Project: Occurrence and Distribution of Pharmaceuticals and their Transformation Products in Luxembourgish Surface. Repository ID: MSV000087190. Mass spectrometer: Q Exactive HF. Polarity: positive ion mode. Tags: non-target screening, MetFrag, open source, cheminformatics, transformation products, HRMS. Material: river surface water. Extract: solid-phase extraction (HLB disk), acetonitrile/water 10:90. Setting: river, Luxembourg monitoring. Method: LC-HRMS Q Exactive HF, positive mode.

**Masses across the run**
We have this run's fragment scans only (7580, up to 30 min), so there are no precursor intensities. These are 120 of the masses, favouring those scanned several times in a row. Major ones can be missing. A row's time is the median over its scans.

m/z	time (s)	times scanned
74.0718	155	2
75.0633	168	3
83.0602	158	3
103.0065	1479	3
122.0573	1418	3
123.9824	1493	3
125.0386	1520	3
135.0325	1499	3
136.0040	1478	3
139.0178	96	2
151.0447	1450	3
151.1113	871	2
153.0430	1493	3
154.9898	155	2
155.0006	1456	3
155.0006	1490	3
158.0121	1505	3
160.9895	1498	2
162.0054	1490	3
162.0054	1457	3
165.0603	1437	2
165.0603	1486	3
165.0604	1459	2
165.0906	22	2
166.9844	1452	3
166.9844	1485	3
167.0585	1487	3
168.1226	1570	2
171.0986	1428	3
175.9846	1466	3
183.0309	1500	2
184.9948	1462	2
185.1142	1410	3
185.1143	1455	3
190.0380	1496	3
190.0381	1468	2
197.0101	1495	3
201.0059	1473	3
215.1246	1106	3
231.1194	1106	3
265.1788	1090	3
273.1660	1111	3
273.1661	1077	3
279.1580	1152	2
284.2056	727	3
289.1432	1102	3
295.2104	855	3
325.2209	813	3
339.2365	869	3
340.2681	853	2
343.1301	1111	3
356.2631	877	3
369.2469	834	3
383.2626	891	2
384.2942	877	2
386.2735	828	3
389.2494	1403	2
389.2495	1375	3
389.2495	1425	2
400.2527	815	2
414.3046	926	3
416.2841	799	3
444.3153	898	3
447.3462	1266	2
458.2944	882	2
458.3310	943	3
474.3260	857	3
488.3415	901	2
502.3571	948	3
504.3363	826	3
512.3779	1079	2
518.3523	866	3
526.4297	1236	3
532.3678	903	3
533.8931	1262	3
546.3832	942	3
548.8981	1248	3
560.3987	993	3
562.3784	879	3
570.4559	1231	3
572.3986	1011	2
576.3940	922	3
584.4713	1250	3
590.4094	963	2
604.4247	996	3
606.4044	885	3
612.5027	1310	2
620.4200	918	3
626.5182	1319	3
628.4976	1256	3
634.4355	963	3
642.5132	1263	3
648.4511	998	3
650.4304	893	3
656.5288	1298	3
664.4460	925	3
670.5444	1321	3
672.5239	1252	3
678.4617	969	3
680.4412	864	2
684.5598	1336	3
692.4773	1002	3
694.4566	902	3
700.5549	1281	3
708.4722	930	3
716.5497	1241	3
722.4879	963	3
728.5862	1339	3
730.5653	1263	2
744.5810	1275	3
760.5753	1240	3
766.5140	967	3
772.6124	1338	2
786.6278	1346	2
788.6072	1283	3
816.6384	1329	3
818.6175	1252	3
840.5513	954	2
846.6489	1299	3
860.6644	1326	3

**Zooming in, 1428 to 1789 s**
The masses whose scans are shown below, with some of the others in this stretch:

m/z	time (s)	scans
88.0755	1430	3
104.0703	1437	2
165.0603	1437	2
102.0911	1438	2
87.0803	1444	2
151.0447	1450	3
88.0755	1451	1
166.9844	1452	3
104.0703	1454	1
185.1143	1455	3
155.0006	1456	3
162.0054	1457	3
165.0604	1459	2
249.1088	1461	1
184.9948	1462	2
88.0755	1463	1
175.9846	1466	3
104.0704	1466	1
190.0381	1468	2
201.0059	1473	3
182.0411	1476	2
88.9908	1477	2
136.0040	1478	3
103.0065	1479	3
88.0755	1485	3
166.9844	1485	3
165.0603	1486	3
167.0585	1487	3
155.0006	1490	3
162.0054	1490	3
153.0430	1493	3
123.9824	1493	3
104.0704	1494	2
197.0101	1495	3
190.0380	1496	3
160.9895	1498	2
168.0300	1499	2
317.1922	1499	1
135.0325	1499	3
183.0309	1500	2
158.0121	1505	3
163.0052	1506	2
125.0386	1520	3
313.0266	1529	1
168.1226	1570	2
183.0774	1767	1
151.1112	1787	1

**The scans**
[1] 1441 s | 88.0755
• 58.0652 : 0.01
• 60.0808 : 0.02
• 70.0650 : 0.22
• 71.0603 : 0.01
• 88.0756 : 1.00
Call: Fragment formulas: 70.0650 C4H8N+, 60.0808 C3H10N+. C4H10NO+; most likely C4H9NO as [M+H]+. No structure assigned. Confidence 0.98.
Ranked candidates for C4H9NO [M+H]+: Morpholine, C1COCCN1 (32%); 2-(1-Aziridinyl)ethanol, OCCN1CC1 (9%); Dimethylacetamide, CC(=O)N(C)C (4%); not listed (55%)

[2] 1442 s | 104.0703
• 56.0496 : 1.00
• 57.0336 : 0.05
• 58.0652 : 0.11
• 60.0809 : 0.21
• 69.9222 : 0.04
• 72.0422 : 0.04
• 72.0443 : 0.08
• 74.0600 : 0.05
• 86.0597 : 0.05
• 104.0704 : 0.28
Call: Assigned ions: 72.0443 C3H6NO+, 60.0809 C3H10N+, 58.0652 C3H8N+, 56.0496 C3H6N+. Composition C4H10NO2+; not identified further. Confidence 1.00.

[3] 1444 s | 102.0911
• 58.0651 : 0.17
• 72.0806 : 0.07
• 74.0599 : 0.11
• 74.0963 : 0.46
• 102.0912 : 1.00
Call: Assigned product ions: 74.0963 C4H12N+, 74.0599 C3H8NO+, 58.0651 C3H8N+. Composition C5H12NO+; not identified further. Confidence 0.94.

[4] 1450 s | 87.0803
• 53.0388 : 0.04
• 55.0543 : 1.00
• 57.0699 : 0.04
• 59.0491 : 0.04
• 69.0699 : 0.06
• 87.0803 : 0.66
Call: Assigned ions: 69.0699 C5H9+, 55.0543 C4H7+. C5H11O+; most likely C5H10O as [M+H]+. No structure assigned. Confidence 1.00. Likely class: Organooxygen compounds.
Ranked candidates for C5H10O [M+H]+: Pentanal, CCCCC=O (6%); 2-Pentanone, CCCC(C)=O (5%); Isovaleraldehyde, CC(C)CC=O (5%); not listed (84%)

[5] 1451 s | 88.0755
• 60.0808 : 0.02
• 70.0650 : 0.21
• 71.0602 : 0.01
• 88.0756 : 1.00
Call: Fragment formulas: 70.0650 C4H8N+, 60.0808 C3H10N+. C4H10NO+; most likely C4H9NO as [M+H]+. No structure assigned. Confidence 0.98.
Ranked candidates for C4H9NO [M+H]+: Morpholine, C1COCCN1 (32%); 2-(1-Aziridinyl)ethanol, OCCN1CC1 (9%); Dimethylacetamide, CC(=O)N(C)C (4%); not listed (55%)

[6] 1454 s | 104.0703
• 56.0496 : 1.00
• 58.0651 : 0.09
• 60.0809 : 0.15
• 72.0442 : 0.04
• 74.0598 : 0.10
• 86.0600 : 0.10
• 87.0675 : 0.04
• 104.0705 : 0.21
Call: Assigned ions: 74.0598 C3H8NO+, 60.0809 C3H10N+, 56.0496 C3H6N+. Composition C4H10NO2+; not identified further. Confidence 1.00.

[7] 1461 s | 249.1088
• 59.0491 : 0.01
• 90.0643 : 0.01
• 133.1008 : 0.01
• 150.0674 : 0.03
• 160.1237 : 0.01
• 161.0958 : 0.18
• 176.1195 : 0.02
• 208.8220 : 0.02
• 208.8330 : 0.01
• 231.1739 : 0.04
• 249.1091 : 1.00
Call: Fragments with one fitting formula: 133.1008 C10H13+. Formula candidates: C12H16F3O2+, score 0.08. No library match.

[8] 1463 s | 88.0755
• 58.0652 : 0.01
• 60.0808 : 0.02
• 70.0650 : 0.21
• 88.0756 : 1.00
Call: Fragments: 70.0650 C4H8N+, 60.0808 C3H10N+. C4H10NO+; most likely C4H9NO as [M+H]+. No structure assigned. Confidence 0.98.
Ranked candidates for C4H9NO [M+H]+: Morpholine, C1COCCN1 (32%); 2-(1-Aziridinyl)ethanol, OCCN1CC1 (9%); Dimethylacetamide, CC(=O)N(C)C (4%); not listed (55%)

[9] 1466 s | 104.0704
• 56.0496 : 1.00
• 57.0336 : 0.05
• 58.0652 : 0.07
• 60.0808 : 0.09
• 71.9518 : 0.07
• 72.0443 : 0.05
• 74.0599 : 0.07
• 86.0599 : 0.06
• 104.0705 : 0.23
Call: Assigned ions: 60.0808 C3H10N+, 58.0652 C3H8N+, 56.0496 C3H6N+. Composition C4H10NO2+; not identified further. Confidence 1.00.

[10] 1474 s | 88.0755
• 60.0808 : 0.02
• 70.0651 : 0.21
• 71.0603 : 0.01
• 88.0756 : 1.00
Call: Peaks explained: 70.0651 C4H8N+, 60.0808 C3H10N+. C4H10NO+; most likely C4H9NO as [M+H]+. No structure assigned. Confidence 0.97.
Ranked candidates for C4H9NO [M+H]+: Morpholine, C1COCCN1 (33%); 2-(1-Aziridinyl)ethanol, OCCN1CC1 (6%); not listed (61%)

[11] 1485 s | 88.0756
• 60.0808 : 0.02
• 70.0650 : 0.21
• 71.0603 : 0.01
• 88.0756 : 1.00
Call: Peaks explained: 70.0650 C4H8N+, 60.0808 C3H10N+. Composition C4H10NO+; not identified further. Confidence 0.92.
Ranked candidates: Diethanolamine, OCCNCCO as [M+H-H2O]+ (28%); 1,2-dimethylaziridin-2-ol, CN1CC1(C)O as [M+H]+ (5%); 2-(1-Aziridinyl)ethanol, OCCN1CC1 as [M+H]+ (4%); not listed (63%)

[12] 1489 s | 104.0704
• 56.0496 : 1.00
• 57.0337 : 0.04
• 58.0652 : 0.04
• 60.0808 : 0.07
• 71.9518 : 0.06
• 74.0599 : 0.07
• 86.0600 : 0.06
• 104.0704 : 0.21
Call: Fragments: 74.0599 C3H8NO+, 56.0496 C3H6N+. Composition C4H10NO2+; not identified further. Confidence 1.00.

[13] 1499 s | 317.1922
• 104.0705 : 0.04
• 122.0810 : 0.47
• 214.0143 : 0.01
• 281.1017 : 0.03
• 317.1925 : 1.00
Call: Fragments with one fitting formula: 122.0810 C4H12NO3+, 104.0705 C4H10NO2+. No confident formula. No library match.

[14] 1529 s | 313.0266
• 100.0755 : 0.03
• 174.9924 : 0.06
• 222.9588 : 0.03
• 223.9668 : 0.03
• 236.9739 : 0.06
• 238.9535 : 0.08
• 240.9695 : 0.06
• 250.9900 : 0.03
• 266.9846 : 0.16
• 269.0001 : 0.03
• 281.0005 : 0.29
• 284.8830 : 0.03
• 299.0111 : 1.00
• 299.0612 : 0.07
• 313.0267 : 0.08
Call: Reads as iron adduct ion (FeC14H13N2O3+). Confidence 0.65.

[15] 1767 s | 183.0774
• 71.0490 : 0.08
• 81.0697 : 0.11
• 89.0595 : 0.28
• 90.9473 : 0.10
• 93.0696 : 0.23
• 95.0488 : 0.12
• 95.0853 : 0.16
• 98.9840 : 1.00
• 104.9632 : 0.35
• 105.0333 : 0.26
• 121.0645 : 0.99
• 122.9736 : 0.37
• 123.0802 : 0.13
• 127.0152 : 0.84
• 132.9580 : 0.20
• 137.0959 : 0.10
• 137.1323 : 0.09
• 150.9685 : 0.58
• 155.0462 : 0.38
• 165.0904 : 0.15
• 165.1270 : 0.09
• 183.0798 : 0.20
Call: Neutral losses: C2H4 to 155.0462, C4H8 to 127.0152. Assigned product ions: 155.0462 C4H12O4P+, 127.0152 C2H8O4P+, 98.9840 H4O4P+, 95.0488 C6H7O+, 81.0697 C6H9+, 71.0490 C4H7O+. Tentatively Triethyl phosphate, CCOP(=O)(OCC)OCC or a related isomer (C6H15O4P, [M+H]+). Much of the strong signal is not assigned to this ion.

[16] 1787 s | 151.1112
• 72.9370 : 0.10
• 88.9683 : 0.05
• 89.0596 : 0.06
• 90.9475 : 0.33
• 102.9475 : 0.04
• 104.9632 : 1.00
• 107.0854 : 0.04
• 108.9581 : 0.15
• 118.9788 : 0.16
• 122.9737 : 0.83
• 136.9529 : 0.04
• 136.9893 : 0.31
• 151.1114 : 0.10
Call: Tentative composition C10H15O+. This ion alone may not settle the call. Much of the strong signal is not assigned to this ion.

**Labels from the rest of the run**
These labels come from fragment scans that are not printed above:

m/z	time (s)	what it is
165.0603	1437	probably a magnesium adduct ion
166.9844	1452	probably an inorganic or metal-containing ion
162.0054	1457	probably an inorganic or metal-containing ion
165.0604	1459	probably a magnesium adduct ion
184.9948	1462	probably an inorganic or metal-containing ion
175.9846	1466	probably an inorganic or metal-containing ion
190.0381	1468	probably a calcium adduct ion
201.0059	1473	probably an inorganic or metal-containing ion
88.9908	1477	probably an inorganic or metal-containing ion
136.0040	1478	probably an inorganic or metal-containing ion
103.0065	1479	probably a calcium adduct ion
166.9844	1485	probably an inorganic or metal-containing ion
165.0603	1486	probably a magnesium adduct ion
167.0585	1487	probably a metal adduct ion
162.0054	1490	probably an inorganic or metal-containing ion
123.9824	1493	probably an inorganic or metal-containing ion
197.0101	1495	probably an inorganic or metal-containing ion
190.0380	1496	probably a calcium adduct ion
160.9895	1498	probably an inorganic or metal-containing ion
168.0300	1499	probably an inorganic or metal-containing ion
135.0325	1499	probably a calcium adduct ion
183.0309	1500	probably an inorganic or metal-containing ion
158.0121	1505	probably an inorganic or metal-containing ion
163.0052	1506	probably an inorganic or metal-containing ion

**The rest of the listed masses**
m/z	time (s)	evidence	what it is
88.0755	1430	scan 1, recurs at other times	probably C4H9NO [M+H]+ (perhaps background, or a peak's tail)
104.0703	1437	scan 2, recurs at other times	C4H10NO2+ (perhaps background, or a peak's tail)
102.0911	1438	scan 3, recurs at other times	C5H12NO+ (perhaps background, or a peak's tail)
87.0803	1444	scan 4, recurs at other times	probably C5H10O [M+H]+ (perhaps background, or a peak's tail)
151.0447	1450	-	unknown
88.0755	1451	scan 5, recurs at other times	probably C4H9NO [M+H]+ (perhaps background, or a peak's tail)
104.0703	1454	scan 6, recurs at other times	C4H10NO2+ (perhaps background, or a peak's tail)
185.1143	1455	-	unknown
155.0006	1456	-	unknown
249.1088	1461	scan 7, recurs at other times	unknown (perhaps background, or a peak's tail)
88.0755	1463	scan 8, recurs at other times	probably C4H9NO [M+H]+ (perhaps background, or a peak's tail)
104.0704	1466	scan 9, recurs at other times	C4H10NO2+ (perhaps background, or a peak's tail)
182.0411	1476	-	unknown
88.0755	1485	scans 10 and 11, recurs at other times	probably C4H9NO [M+H]+ (perhaps background, or a peak's tail)
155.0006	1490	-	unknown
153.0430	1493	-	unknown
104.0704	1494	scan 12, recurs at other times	C4H10NO2+ (perhaps background, or a peak's tail)
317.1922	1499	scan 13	unknown
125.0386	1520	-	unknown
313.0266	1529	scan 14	probably an iron adduct ion
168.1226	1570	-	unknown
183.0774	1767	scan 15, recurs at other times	tentatively Triethyl phosphate or an isomer, C6H15O4P [M+H]+ (the spectrum may be mixed), usually a lab contaminant (perhaps background, or a peak's tail)
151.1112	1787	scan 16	tentatively C10H15O+ (the spectrum may be mixed)